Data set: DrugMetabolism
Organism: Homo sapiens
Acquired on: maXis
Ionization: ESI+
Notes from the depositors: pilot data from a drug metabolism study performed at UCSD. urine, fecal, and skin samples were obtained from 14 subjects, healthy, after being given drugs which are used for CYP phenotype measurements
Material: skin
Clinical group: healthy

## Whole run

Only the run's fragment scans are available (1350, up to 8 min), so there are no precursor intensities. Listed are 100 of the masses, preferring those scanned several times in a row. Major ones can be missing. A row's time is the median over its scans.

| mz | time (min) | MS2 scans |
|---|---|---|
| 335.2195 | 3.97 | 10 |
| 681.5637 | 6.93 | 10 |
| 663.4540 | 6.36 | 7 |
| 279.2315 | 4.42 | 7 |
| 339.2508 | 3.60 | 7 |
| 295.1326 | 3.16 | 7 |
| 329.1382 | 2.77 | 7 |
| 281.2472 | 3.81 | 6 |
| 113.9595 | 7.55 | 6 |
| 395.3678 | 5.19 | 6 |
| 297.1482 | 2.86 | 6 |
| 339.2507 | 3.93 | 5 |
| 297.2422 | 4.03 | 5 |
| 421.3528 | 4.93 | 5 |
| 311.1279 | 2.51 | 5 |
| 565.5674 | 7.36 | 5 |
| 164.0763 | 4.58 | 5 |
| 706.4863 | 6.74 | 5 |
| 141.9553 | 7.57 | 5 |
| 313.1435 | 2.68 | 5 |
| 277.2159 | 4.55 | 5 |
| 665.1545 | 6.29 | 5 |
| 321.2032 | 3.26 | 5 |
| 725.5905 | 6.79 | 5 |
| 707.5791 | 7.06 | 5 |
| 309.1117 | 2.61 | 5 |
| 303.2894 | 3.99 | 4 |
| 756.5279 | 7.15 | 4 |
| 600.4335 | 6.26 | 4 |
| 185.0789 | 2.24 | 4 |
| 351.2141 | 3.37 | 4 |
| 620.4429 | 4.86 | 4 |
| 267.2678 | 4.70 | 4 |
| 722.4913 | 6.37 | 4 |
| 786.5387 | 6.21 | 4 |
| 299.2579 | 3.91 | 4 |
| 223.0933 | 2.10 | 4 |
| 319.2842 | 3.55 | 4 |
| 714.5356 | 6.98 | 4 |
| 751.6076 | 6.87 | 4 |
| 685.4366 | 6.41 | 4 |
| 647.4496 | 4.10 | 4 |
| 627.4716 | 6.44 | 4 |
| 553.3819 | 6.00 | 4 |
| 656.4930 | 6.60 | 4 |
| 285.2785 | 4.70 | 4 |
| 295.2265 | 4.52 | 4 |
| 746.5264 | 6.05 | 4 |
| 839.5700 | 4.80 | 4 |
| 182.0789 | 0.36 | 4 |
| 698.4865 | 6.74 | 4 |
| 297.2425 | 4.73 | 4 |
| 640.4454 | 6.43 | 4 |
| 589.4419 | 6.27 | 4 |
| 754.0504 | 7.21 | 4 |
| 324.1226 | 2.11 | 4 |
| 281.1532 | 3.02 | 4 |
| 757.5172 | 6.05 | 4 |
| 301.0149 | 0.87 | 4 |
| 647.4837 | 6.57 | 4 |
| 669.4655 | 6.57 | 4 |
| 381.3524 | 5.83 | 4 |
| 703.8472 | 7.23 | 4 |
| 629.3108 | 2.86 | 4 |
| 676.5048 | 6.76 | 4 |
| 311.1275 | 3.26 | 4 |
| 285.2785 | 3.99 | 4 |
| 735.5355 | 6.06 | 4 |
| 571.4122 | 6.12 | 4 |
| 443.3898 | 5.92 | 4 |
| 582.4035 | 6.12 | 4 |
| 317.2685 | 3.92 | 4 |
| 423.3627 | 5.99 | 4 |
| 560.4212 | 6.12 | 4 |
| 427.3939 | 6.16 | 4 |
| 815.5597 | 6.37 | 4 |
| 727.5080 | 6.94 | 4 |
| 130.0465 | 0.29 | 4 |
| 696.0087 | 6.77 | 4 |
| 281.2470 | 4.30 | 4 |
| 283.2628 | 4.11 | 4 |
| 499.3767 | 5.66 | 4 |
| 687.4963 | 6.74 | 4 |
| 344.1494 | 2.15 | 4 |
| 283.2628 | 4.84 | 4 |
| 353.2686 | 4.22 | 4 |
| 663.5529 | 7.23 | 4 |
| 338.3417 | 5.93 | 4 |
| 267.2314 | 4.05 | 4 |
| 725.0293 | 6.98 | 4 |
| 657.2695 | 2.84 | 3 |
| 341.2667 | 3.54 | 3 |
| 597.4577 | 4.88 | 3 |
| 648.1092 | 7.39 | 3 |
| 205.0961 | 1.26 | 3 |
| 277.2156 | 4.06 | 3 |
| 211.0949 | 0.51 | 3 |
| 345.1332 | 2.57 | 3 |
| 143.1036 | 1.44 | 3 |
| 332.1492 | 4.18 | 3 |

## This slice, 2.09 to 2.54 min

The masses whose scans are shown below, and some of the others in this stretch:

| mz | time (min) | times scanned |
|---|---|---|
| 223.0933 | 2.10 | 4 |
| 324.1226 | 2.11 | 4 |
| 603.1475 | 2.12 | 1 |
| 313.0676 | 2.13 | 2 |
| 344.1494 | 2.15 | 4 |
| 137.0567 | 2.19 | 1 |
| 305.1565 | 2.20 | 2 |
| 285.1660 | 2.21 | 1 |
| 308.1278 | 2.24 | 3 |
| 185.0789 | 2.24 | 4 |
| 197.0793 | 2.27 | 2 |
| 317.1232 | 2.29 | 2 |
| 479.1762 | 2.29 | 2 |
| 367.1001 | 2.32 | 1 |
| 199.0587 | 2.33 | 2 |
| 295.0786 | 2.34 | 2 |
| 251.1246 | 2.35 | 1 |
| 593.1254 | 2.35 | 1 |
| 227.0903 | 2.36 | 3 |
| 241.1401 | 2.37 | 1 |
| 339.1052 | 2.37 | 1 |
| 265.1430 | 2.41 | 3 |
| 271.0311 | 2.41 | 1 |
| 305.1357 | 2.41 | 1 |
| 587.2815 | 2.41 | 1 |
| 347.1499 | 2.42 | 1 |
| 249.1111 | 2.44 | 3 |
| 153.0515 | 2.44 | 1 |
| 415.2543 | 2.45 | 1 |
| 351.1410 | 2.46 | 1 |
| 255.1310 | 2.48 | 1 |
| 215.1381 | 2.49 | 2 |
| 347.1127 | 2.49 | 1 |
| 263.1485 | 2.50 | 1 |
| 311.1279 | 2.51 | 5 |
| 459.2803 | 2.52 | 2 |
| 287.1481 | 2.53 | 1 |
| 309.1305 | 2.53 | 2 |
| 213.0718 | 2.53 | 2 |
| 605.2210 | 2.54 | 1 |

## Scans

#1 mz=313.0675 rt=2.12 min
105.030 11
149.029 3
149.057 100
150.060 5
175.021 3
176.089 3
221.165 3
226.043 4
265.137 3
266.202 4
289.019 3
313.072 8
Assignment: Tentatively epicatechin, Oc1cc(O)c2c(c1)OC(c1ccc(O)c(O)c1)C(O)C2 or a related isomer (C15H14O6, [M+Na]+). Another ion of the same compound would help confirm this.
Peak assignments:
  105.030 C5H6NaO+
  149.057 C7H10NaO2+

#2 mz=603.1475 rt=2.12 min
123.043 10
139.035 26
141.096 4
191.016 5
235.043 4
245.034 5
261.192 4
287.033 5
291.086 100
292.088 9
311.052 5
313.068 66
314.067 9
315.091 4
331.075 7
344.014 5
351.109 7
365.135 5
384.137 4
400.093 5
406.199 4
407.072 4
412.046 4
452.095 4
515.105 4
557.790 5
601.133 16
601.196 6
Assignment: Elutes with scan 1, and together they fit one molecule, C15H14O6, as [M+Na]+ there and [2M+Na]+ here. So this ion is probably C30H28NaO12+.
Peak assignments:
  123.043 C7H7O2+
  139.035 C5H8NaO3+
  291.086 C15H15O6+
  315.091 C10H19O11+
  351.109 C17H19O8+

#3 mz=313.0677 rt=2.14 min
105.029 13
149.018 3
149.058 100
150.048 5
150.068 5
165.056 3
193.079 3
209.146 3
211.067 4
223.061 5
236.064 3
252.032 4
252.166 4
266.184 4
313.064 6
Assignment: Tentatively epicatechin, Oc1cc(O)c2c(c1)OC(c1ccc(O)c(O)c1)C(O)C2 or a related isomer (C15H14O6, [M+Na]+). Another ion of the same compound would help confirm this.
Peak assignments:
  105.029 C5H6NaO+
  223.061 C11H11O5+
  313.064 precursor

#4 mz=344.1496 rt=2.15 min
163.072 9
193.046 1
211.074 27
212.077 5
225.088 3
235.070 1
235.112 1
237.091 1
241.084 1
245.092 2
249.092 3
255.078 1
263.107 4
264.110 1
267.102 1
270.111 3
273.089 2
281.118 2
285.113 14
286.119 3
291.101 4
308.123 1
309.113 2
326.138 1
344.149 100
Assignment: Ion formula probably C19H22NO5+.
Peak assignments:
  211.074 C14H11O2+
  225.088 C15H13O2+
  249.092 C17H13O2+
  263.107 C18H15O2+
  267.102 C17H15O3+
  270.111 C16H16NO3+
  273.089 C19H13O2+
  281.118 C18H17O3+
  285.113 C17H17O4+
  291.101 C19H15O3+
  309.113 C19H17O4+
  326.138 C19H20NO4+
  344.149 precursor

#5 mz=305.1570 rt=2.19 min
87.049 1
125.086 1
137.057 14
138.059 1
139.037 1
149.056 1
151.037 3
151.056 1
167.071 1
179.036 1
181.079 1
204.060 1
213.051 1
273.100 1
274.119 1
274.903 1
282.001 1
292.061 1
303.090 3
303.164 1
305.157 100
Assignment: [M+Na]+ of C12H26O7; best candidate, uncertain: Hexaethylene glycol, OCCOCCOCCOCCOCCOCCO. Another ion of the same compound would help confirm this.

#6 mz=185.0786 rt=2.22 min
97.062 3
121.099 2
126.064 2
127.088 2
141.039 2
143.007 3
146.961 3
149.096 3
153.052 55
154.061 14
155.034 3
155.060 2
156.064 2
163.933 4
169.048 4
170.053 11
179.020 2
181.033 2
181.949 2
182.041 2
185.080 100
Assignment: The ion is C9H13O4+. Possibly formed in the source.

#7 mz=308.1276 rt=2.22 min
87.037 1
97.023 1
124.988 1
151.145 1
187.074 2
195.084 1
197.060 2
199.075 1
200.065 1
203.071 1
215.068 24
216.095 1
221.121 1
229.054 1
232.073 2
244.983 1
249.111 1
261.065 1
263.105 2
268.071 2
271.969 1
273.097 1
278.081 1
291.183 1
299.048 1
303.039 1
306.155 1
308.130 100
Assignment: Ion formula probably C19H18NO3+.
Peak assignments:
  187.074 C12H11O2+
  197.060 C13H9O2+
  215.068 C13H11O3+
  232.073 C16H10NO+
  263.105 C18H15O2+
  278.081 C17H12NO3+
  308.130 precursor

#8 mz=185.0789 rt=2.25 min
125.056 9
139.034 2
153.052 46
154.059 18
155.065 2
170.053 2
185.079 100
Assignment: The ion is C9H13O4+. Possibly formed in the source.

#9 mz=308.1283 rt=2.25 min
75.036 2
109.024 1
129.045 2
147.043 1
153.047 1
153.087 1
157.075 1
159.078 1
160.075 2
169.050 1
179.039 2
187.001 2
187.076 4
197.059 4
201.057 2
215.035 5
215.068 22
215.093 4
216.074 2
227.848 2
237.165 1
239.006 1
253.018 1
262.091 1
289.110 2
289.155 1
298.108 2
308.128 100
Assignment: Ion formula probably C19H18NO3+.
Peak assignments:
  147.043 C9H7O2+
  160.075 C10H10NO+
  187.076 C12H11O2+
  197.059 C13H9O2+
  215.068 C13H11O3+
  308.128 precursor

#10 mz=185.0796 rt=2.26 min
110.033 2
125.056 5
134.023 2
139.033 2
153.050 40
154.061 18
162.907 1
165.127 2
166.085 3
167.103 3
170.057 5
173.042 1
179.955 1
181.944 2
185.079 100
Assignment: The ion is C9H13O4+. Possibly formed in the source.

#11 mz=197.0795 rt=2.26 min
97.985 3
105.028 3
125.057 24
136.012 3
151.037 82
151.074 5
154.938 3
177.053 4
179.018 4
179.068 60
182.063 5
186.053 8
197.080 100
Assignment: Ion C10H13O4+, likely [M+H]+ of C10H12O4; structure open. This scan alone may not settle the call.
Ranked candidates for C10H12O4 [M+H]+:
  beta-Hydroxypropiovanillone, COc1cc(C(=O)CCO)ccc1O, p=31%
  Ethyl vanillate, CCOC(=O)c1ccc(O)c(OC)c1, p=7%
  2,4'-dihydroxy-3'-methoxypropiophenone, COc1cc(C(=O)C(C)O)ccc1O, p=3%
  something else, p=59%
Peak assignments:
  151.037 C8H7O3+
  151.074 C9H11O2+
  179.068 C10H11O3+
  197.080 precursor

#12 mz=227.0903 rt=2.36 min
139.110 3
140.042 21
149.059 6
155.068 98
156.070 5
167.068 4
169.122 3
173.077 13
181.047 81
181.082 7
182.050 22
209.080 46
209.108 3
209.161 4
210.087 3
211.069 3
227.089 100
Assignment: Ion C11H15O5+, likely [M+H]+ of C11H14O5; structure open.

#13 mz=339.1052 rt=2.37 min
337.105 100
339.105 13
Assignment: Ion formula probably C14H20NaO8+. Another ion of the same compound would help confirm this. Some main peaks are unassigned, so the spectrum may be mixed.

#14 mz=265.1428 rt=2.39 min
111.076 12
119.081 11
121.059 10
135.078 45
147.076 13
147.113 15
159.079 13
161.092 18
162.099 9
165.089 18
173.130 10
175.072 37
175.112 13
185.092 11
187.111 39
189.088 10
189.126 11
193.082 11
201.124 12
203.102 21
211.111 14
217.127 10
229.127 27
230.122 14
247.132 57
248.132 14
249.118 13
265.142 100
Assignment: Ion C15H21O4+, likely [M+H]+ of C15H20O4; structure open. Some main peaks are unassigned, so the spectrum may be mixed.

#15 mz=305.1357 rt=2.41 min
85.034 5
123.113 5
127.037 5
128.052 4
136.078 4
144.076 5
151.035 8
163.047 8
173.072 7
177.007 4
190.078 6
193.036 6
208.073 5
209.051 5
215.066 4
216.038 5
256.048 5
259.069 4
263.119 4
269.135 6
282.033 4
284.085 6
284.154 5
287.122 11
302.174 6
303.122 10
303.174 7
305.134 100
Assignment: Ion formula probably C15H22NaO5+.

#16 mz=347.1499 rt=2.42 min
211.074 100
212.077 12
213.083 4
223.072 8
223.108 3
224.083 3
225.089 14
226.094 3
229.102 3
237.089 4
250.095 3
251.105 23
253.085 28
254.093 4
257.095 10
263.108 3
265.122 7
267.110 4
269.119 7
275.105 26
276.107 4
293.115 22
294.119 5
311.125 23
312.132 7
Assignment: Tentatively Oc1ccc2cc1-c1cc(ccc1O)CC(O)C(O)CC(O)C(O)C2 or a related isomer (C19H22O6, [M+H]+).
Ranked candidates for C19H22O6 [M+H]+:
  Oc1ccc2cc1-c1cc(ccc1O)CC(O)C(O)CC(O)C(O)C2, p=35%
  Oc1ccc2cc1-c1cc(ccc1O)CC(O)C(O)C(O)CC(O)C2, p=11%
  something else, p=54%
Peak assignments:
  211.074 C14H11O2+
  225.089 C15H13O2+
  237.089 C16H13O2+
  251.105 C17H15O2+
  253.085 C16H13O3+
  257.095 C19H13O+
  265.122 C18H17O2+
  269.119 C17H17O3+
  275.105 C19H15O2+
  293.115 C19H17O3+
  311.125 C19H19O4+

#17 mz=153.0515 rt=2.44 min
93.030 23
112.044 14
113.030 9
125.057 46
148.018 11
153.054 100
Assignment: Neutral losses: CO to 125.057, C2H4O2 to 93.030. No formula scored well. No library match.

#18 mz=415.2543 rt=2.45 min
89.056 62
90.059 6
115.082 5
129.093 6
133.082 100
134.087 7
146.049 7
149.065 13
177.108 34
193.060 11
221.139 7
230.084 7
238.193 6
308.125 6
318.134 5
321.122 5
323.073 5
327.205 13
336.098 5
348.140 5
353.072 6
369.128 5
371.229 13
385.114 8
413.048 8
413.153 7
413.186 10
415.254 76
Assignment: The ion is C18H39O10+. Some main peaks are unassigned, so the spectrum may be mixed.

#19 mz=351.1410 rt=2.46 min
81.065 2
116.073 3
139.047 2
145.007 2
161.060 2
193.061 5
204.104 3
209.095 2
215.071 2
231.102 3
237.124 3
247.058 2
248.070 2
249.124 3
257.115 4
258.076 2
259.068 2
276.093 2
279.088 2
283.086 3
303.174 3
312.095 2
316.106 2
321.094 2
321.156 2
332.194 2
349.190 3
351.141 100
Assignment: Ion formula probably C18H23O7+. This scan alone may not settle the call.

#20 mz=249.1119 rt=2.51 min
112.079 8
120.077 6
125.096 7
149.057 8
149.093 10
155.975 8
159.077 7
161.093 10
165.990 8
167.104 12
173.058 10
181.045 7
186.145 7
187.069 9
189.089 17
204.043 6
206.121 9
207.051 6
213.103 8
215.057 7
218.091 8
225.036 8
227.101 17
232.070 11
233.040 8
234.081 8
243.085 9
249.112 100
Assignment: Ion formula probably C14H17O4+. This scan alone may not settle the call.

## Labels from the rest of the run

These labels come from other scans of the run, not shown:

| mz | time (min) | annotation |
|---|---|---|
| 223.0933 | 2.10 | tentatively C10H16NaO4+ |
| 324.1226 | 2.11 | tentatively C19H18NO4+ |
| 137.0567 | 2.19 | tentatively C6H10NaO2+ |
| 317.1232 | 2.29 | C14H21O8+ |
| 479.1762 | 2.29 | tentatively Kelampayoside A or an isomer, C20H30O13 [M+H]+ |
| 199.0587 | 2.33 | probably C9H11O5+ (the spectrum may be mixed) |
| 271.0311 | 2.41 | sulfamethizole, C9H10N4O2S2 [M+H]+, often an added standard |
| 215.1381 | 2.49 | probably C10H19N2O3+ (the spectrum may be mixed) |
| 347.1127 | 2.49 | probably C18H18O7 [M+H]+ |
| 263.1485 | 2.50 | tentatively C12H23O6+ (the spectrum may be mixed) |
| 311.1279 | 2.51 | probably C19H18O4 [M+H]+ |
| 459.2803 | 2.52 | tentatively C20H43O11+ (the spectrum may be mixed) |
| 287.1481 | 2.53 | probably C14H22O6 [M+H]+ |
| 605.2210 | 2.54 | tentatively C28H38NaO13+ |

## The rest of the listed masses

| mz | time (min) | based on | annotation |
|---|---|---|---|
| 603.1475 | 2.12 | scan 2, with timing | probably [2M+Na]+ of the molecule that gives 313.0676 (tentatively epicatechin or an isomer) |
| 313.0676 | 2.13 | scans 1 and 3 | tentatively epicatechin or an isomer, C15H14O6 [M+Na]+ |
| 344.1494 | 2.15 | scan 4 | tentatively C19H22NO5+ |
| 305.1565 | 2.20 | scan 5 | tentatively Hexaethylene glycol, C12H26O7 [M+Na]+, usually a lab contaminant |
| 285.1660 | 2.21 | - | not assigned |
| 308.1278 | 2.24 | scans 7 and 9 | tentatively C19H18NO3+ |
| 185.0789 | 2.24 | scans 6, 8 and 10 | probably C9H13O4+ |
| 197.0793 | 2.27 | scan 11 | probably C10H12O4 [M+H]+ |
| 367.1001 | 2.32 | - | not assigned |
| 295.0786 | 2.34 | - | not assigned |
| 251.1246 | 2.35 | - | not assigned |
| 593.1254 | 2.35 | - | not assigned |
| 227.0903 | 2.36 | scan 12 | probably C11H14O5 [M+H]+ |
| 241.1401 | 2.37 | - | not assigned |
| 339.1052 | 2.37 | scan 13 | tentatively C14H20NaO8+ (the spectrum may be mixed) |
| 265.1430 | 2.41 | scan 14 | probably C15H20O4 [M+H]+ (the spectrum may be mixed) |
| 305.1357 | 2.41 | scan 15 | tentatively C15H22NaO5+ |
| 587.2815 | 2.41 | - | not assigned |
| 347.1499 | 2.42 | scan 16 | tentatively Oc1ccc2cc1-c1cc(ccc1O)CC(O)C(O)CC(O)C(O)C2 or an isomer, C19H22O6 [M+H]+ |
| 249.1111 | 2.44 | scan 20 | tentatively C14H17O4+ |
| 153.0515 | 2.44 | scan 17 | not assigned |
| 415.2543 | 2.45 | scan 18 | probably C18H39O10+ (the spectrum may be mixed) |
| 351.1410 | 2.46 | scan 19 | tentatively C18H23O7+ |
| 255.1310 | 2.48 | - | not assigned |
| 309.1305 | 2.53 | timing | probably [M+Na]+ of the molecule that gives 287.1481 (C14H22O6) |
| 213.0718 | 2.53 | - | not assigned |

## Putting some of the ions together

- At 2.13 min, 2 masses probably come from one molecule, tentatively epicatechin or an isomer (C15H14O6): 313.0676 [M+Na]+ and 603.1475 [2M+Na]+.
- At 2.53 min, 2 masses probably come from one molecule, C14H22O6: 287.1481 [M+H]+ and 309.1305 [M+Na]+.